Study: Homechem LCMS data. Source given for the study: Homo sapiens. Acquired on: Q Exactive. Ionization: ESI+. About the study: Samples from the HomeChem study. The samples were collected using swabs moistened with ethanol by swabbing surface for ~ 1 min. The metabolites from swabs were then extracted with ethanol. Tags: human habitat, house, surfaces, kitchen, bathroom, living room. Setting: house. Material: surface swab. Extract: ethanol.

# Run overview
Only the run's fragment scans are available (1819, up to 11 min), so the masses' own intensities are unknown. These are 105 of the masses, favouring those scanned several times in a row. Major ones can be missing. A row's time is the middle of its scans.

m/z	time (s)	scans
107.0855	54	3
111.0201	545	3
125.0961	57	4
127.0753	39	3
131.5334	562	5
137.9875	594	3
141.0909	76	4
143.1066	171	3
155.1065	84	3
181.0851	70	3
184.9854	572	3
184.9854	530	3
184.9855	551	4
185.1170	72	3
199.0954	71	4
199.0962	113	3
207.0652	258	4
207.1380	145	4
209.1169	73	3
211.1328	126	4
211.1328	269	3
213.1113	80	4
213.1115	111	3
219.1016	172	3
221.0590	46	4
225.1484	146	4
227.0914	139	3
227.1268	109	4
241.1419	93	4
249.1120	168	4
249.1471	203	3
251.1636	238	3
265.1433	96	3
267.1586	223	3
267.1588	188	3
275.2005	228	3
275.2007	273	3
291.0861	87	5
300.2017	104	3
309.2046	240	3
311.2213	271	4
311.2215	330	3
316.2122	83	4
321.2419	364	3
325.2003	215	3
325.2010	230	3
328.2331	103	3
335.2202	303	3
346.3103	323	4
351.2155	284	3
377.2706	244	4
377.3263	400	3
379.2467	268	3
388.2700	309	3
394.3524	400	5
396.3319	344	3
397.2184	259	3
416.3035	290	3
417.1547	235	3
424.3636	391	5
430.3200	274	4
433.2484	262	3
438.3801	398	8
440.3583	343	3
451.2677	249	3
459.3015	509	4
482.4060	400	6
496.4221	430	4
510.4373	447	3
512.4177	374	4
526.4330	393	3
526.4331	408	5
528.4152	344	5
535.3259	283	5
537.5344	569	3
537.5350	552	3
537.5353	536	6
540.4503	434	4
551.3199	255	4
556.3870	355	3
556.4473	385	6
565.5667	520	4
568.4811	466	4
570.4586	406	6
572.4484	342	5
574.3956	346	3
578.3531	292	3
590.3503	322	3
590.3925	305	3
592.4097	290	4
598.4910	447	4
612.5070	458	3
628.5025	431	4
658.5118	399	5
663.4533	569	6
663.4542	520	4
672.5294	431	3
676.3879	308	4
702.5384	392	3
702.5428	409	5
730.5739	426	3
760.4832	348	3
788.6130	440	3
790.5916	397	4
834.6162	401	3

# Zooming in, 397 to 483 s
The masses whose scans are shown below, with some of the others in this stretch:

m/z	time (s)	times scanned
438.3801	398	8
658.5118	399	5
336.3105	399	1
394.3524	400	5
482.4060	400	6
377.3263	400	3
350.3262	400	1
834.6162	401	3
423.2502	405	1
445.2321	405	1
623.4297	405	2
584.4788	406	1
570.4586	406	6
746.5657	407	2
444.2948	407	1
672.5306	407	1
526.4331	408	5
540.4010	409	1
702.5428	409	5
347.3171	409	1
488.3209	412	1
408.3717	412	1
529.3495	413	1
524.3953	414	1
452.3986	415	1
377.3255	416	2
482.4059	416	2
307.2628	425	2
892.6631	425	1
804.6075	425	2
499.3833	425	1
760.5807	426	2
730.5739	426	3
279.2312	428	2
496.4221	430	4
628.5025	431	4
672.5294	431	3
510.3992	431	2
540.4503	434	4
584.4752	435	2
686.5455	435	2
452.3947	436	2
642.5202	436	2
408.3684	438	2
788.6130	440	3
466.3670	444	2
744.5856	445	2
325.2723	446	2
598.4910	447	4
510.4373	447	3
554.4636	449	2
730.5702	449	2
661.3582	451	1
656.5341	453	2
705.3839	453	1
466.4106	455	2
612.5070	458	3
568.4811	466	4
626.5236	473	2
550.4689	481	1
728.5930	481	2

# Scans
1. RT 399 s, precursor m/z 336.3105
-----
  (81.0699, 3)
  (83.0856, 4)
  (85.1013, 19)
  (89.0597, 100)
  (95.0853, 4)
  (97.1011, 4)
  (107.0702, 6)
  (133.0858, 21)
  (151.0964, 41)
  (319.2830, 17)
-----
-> Likely Triethylene Glycol Monododecyl Ether, CCCCCCCCCCCCOCCOCCOCCO or a close isomer (C18H38O4, [M+NH4]+). Class: Organooxygen compounds.
Assigned peaks: 319.2830: C18H39O4+; 151.0964: C6H15O4+; 107.0702: C4H11O3+; 97.1011: C7H13+; 95.0853: C7H11+; 85.1013: C6H13+

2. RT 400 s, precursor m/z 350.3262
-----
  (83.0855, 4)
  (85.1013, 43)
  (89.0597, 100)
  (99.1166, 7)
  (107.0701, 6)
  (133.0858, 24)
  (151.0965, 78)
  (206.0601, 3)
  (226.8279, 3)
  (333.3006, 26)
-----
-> [M+NH4]+ of C19H40O4; a weak lead is 2-[2-(2-tridecoxyethoxy)ethoxy]ethanol, CCCCCCCCCCCCCOCCOCCOCCO or something close to it.
Assigned peaks: 333.3006: C19H41O4+; 151.0965: C6H15O4+; 107.0701: C4H11O3+; 99.1166: C7H15+; 85.1013: C6H13+; 83.0855: C6H11+

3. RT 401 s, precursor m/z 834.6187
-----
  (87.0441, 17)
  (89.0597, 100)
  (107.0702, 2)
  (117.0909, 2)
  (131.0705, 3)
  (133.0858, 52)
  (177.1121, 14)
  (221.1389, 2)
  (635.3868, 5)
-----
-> [M+NH4]+ of C41H84O15; a weak lead is CCCCCCCCCCCCCOCCOCCOCCOCCOCCOCCOCCOCCOCCOCCOCCOCCOCCOCCO or something close to it.
Candidates for C41H84O15 [M+NH4]+, with the chance of each: CCCCCCCCCCCCCOCCOCCOCCOCCOCCOCCOCCOCCOCCOCCOCCOCCOCCOCCO, p=0.37; CC(C)CCCCCCCCCCOCCOCCOCCOCCOCCOCCOCCOCCOCCOCCOCCOCCOCCOCCO, p=0.05; other, p=0.58
Assigned peaks: 635.3868: C28H59O15+; 177.1121: C8H17O4+; 133.0858: C6H13O3+; 89.0597: C4H9O2+; 87.0441: C4H7O2+

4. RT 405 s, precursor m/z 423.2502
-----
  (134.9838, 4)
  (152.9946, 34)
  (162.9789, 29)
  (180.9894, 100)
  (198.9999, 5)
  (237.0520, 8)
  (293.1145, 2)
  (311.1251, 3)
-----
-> Tentatively dibutyl 2-dibutoxyphosphorylbutanedioate, CCCCOC(=O)CC(C(=O)OCCCC)P(=O)(OCCCC)OCCCC (C20H39O7P, [M+H]+). Class: Organic phosphonic acids and derivatives.
Candidates for C20H39O7P [M+H]+, with the chance of each: dibutyl 2-dibutoxyphosphorylbutanedioate, CCCCOC(=O)CC(C(=O)OCCCC)P(=O)(OCCCC)OCCCC, p=0.64; other, p=0.36
Assigned peaks: 237.0520: C8H14O6P+; 198.9999: C4H8O7P+; 180.9894: C4H6O6P+; 162.9789: C4H4O5P+; 152.9946: C3H6O5P+; 134.9838: C3H4O4P+

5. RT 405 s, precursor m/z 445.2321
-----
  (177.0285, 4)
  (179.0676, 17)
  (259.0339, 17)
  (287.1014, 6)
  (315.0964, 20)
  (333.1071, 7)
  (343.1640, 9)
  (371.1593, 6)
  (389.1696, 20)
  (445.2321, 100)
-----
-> Elutes with scan 4, and together they fit one molecule, C20H39O7P, as [M+H]+ there and [M+Na]+ here. Tentatively dibutyl 2-dibutoxyphosphorylbutanedioate, CCCCOC(=O)CC(C(=O)OCCCC)P(=O)(OCCCC)OCCCC (C20H39O7P, [M+Na]+). Class: Organic phosphonic acids and derivatives.
Candidates for C20H39O7P [M+Na]+, with the chance of each: dibutyl 2-dibutoxyphosphorylbutanedioate, CCCCOC(=O)CC(C(=O)OCCCC)P(=O)(OCCCC)OCCCC, p=0.54; CC(C)COC(=O)CC(C(=O)OCC(C)C)P(=O)(OCC(C)C)OCC(C)C (in silico), p=0.06; other, p=0.40
Assigned peaks: 445.2321: C20H39NaO7P+ precursor; 389.1696: C16H31NaO7P+; 371.1593: C16H29NaO6P+; 343.1640: C15H29NaO5P+; 333.1071: C12H23NaO7P+; 315.0964: C12H21NaO6P+; 287.1014: C11H21NaO5P+; 259.0339: C8H13NaO6P+; 179.0676: C8H12NaO3+; 177.0285: C4H11NaO4P+

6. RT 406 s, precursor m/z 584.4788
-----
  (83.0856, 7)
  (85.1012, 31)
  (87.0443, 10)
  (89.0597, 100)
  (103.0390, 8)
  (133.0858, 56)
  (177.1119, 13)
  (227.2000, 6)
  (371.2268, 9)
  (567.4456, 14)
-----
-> Fragments with one fitting formula: 133.0858 C6H13O3+, 103.0390 C4H7O3+, 89.0597 C4H9O2+, 87.0443 C4H7O2+, 85.1012 C6H13+, 83.0856 C6H11+. Possible markers: 133.0858 (polyethylene glycol unit), 89.0597 (polyethylene glycol unit).

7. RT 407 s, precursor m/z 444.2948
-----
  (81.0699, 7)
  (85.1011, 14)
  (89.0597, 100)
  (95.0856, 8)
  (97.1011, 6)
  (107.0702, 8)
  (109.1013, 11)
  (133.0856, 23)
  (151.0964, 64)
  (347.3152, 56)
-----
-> Ion formula probably C23H42NO7+. The call may need more than this one scan.
Assigned peaks: 151.0964: C6H15O4+; 133.0856: C6H13O3+; 109.1013: C8H13+; 107.0702: C4H11O3+; 97.1011: C7H13+; 95.0856: C7H11+; 89.0597: C4H9O2+; 85.1011: C6H13+; 81.0699: C6H9+

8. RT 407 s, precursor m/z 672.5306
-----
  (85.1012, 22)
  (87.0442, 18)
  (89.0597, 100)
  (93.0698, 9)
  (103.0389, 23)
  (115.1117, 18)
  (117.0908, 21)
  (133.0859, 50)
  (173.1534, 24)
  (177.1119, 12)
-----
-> Fragments with one fitting formula: 173.1534 C10H21O2+, 133.0859 C6H13O3+, 117.0908 C6H13O2+, 115.1117 C7H15O+, 103.0389 C4H7O3+, 93.0698 C7H9+, 89.0597 C4H9O2+, 87.0442 C4H7O2+, 85.1012 C6H13+. Possible markers: 133.0859 (polyethylene glycol unit), 89.0597 (polyethylene glycol unit).

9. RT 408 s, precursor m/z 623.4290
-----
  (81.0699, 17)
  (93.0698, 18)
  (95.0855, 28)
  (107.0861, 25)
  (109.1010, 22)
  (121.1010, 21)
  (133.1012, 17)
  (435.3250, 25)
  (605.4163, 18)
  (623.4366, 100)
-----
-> Fragments with one fitting formula: 133.1012 C10H13+, 121.1010 C9H13+, 109.1010 C8H13+, 95.0855 C7H11+, 93.0698 C7H9+, 81.0699 C6H9+.

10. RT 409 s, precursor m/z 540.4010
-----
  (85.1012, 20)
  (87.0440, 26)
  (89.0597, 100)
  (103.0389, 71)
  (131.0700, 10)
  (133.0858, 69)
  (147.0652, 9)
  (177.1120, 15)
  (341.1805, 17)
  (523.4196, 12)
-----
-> Ranked ion formulas (unconfirmed): C29H54N3O6+, score 0.25; C27H59NO7P+, score 0.23. Fragments with one fitting formula: 147.0652 C6H11O4+, 133.0858 C6H13O3+, 131.0700 C6H11O3+, 103.0389 C4H7O3+, 89.0597 C4H9O2+, 87.0440 C4H7O2+, 85.1012 C6H13+. Possible markers: 133.0858 (polyethylene glycol unit), 89.0597 (polyethylene glycol unit).

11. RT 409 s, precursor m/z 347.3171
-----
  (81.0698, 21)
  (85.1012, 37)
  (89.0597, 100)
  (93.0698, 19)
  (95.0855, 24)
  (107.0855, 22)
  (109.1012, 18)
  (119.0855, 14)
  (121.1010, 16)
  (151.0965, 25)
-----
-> Fragments with one fitting formula: 151.0965 C6H15O4+, 121.1010 C9H13+, 119.0855 C9H11+, 109.1012 C8H13+, 107.0855 C8H11+, 95.0855 C7H11+, 93.0698 C7H9+, 89.0597 C4H9O2+, 85.1012 C6H13+, 81.0698 C6H9+. Possible markers: 89.0597 (polyethylene glycol unit).

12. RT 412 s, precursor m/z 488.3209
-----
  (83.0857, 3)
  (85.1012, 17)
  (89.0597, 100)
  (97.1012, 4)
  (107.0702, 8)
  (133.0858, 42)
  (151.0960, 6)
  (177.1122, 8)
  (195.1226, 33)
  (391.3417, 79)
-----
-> Fragments with one fitting formula: 133.0858 C6H13O3+, 107.0702 C4H11O3+, 89.0597 C4H9O2+, 85.1012 C6H13+. Possible markers: 133.0858 (polyethylene glycol unit), 89.0597 (polyethylene glycol unit).

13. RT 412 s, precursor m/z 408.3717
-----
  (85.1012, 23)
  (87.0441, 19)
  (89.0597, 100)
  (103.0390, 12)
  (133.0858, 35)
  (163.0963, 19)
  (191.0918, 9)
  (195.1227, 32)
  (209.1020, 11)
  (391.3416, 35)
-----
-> Fragments with one fitting formula: 133.0858 C6H13O3+, 103.0390 C4H7O3+, 89.0597 C4H9O2+, 87.0441 C4H7O2+, 85.1012 C6H13+. Possible markers: 133.0858 (polyethylene glycol unit), 89.0597 (polyethylene glycol unit).

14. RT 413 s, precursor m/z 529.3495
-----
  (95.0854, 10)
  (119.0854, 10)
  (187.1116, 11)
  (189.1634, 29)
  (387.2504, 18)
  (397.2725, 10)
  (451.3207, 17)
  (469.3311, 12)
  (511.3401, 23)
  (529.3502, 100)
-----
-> Ion formula probably C30H50NaO6+. This scan alone may not settle the call.
Assigned peaks: 529.3502: C30H50NaO6+ precursor; 511.3401: C30H48NaO5+; 469.3311: C30H45O4+; 451.3207: C30H43O3+; 397.2725: C24H38NaO3+; 387.2504: C22H36NaO4+; 189.1634: C14H21+; 187.1116: C13H15O+; 119.0854: C9H11+; 95.0854: C7H11+

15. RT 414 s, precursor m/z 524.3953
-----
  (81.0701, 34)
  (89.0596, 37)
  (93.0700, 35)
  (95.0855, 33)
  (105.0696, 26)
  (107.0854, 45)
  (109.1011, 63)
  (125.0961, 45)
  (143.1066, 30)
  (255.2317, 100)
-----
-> Ion formula probably C30H54NO6+. This ion alone may not settle the call.
Assigned peaks: 255.2317: C16H31O2+; 143.1066: C8H15O2+; 125.0961: C8H13O+; 109.1011: C8H13+; 107.0854: C8H11+; 105.0696: C8H9+; 95.0855: C7H11+; 93.0700: C7H9+; 81.0701: C6H9+

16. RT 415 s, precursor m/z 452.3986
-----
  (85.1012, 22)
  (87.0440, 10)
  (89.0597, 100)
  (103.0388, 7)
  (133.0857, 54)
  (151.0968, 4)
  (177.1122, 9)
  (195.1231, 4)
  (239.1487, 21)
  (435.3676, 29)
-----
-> Fragments with one fitting formula: 133.0857 C6H13O3+, 103.0388 C4H7O3+, 89.0597 C4H9O2+, 87.0440 C4H7O2+, 85.1012 C6H13+. Possible markers: 133.0857 (polyethylene glycol unit), 89.0597 (polyethylene glycol unit).

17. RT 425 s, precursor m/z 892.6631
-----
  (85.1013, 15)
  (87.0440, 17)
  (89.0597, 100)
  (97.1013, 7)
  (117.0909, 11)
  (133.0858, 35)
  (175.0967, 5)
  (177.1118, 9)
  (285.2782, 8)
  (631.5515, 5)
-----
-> Fragments with one fitting formula: 133.0858 C6H13O3+, 117.0909 C6H13O2+, 97.1013 C7H13+, 89.0597 C4H9O2+, 87.0440 C4H7O2+, 85.1013 C6H13+. Possible markers: 133.0858 (polyethylene glycol unit), 89.0597 (polyethylene glycol unit).

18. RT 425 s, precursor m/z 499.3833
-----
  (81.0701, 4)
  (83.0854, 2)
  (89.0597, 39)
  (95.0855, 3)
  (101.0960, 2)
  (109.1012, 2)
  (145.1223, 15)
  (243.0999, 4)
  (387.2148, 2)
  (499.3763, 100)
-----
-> Fragments with one fitting formula: 145.1223 C8H17O2+, 101.0960 C6H13O+, 95.0855 C7H11+, 89.0597 C4H9O2+, 81.0701 C6H9+. Possible markers: 89.0597 (polyethylene glycol unit).

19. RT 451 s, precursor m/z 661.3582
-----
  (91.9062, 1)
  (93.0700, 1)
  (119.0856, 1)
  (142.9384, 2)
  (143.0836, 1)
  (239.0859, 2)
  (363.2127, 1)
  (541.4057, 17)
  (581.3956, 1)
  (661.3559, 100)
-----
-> Fragments with one fitting formula: 119.0856 C9H11+, 93.0700 C7H9+.

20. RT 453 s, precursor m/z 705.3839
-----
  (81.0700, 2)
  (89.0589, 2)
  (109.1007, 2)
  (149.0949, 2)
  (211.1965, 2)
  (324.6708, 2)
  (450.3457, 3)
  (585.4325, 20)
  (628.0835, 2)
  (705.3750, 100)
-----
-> Fragments with one fitting formula: 109.1007 C8H13+, 81.0700 C6H9+.

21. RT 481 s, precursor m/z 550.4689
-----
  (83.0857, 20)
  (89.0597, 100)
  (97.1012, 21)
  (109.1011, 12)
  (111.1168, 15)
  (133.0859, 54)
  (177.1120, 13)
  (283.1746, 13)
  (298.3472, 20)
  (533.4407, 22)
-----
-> [M+NH4]+ of C30H60O7; a weak lead is CCCCCCCCC=CCCCCCCCCOCCOCCOCCOCCOCCOCCO or something close to it.
Assigned peaks: 533.4407: C30H61O7+; 298.3472: C20H44N+; 283.1746: C12H27O7+; 111.1168: C8H15+; 109.1011: C8H13+; 97.1012: C7H13+; 83.0857: C6H11+

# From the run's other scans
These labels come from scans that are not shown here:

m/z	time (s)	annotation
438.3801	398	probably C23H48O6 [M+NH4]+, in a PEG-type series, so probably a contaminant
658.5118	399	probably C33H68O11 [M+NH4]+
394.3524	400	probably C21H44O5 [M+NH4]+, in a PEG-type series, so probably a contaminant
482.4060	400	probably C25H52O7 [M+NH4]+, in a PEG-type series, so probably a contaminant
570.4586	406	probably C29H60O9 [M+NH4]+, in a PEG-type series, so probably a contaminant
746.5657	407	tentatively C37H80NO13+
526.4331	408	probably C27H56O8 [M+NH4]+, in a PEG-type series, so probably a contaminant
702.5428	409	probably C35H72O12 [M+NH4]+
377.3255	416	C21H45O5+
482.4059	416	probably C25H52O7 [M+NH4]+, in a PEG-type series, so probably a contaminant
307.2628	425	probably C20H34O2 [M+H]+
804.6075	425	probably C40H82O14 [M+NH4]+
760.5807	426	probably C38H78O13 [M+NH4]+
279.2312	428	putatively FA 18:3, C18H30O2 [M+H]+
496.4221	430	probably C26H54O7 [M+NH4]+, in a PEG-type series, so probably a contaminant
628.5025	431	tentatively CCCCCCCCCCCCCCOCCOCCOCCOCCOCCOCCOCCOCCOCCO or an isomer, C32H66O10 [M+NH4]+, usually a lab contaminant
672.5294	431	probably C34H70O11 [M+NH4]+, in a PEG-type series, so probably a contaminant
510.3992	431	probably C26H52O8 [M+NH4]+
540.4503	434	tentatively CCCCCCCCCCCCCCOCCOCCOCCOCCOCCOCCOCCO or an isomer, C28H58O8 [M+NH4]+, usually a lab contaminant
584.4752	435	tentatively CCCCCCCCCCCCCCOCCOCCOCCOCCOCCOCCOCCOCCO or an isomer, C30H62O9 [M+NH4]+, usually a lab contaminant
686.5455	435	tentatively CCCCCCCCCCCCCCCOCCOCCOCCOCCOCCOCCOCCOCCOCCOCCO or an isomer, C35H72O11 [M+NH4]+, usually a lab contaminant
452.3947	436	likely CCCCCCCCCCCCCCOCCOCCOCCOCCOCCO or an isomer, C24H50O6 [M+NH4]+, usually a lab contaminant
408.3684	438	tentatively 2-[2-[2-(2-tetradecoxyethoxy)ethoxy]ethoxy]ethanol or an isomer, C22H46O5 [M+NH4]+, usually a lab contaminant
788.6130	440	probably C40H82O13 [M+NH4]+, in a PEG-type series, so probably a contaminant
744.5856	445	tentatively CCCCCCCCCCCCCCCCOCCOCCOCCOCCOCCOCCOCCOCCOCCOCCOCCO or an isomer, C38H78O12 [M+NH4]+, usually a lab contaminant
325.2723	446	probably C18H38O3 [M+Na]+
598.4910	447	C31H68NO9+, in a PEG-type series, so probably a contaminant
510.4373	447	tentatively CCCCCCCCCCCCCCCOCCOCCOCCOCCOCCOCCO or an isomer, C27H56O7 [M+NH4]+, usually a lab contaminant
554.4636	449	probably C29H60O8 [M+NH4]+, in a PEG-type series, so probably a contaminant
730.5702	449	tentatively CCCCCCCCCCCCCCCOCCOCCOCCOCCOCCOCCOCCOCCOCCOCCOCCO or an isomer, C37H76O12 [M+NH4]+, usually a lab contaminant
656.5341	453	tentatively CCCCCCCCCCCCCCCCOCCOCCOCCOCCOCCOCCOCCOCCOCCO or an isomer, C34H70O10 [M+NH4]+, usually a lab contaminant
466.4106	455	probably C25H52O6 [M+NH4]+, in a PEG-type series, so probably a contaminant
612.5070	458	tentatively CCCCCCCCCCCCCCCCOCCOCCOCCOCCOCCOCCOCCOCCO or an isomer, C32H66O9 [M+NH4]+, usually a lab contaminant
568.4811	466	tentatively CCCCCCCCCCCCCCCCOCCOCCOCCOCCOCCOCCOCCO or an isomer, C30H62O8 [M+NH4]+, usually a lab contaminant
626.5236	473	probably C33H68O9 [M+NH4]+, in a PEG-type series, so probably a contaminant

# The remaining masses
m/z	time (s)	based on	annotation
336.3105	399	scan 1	likely Triethylene Glycol Monododecyl Ether or an isomer, C18H38O4 [M+NH4]+, usually a lab contaminant
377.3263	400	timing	probably [M+H]+ of the molecule that gives 394.3524 (C21H44O5), in a PEG-type series, so probably a contaminant
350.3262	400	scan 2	tentatively 2-[2-(2-tridecoxyethoxy)ethoxy]ethanol or an isomer, C19H40O4 [M+NH4]+, usually a lab contaminant
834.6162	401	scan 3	tentatively CCCCCCCCCCCCCOCCOCCOCCOCCOCCOCCOCCOCCOCCOCCOCCOCCOCCOCCO or an isomer, C41H84O15 [M+NH4]+, usually a lab contaminant
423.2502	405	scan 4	tentatively dibutyl 2-dibutoxyphosphorylbutanedioate, C20H39O7P [M+H]+, usually a lab contaminant
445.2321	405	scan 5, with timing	probably [M+Na]+ of the molecule that gives 423.2502 (tentatively dibutyl 2-dibutoxyphosphorylbutanedioate), usually a lab contaminant
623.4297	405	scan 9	unknown
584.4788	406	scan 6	unknown
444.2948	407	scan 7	tentatively C23H42NO7+
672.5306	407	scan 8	unknown
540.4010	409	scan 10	unknown
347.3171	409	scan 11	unknown
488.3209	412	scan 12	unknown
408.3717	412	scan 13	unknown
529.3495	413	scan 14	tentatively C30H50NaO6+
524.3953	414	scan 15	tentatively C30H54NO6+
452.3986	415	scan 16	unknown
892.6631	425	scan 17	unknown
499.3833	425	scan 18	unknown
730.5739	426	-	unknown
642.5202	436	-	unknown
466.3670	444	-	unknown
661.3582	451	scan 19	unknown
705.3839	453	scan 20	unknown
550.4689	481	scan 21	tentatively CCCCCCCCC=CCCCCCCCCOCCOCCOCCOCCOCCOCCO or an isomer, C30H60O7 [M+NH4]+, usually a lab contaminant
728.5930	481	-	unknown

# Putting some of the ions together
- At 400 s, 2 masses probably come from one molecule, C21H44O5, in a PEG-type series, so probably a contaminant: 394.3524 [M+NH4]+ and 377.3263 [M+H]+.
- At 405 s, 2 masses probably come from one molecule, tentatively dibutyl 2-dibutoxyphosphorylbutanedioate (C20H39O7P), usually a lab contaminant: 423.2502 [M+H]+ and 445.2321 [M+Na]+.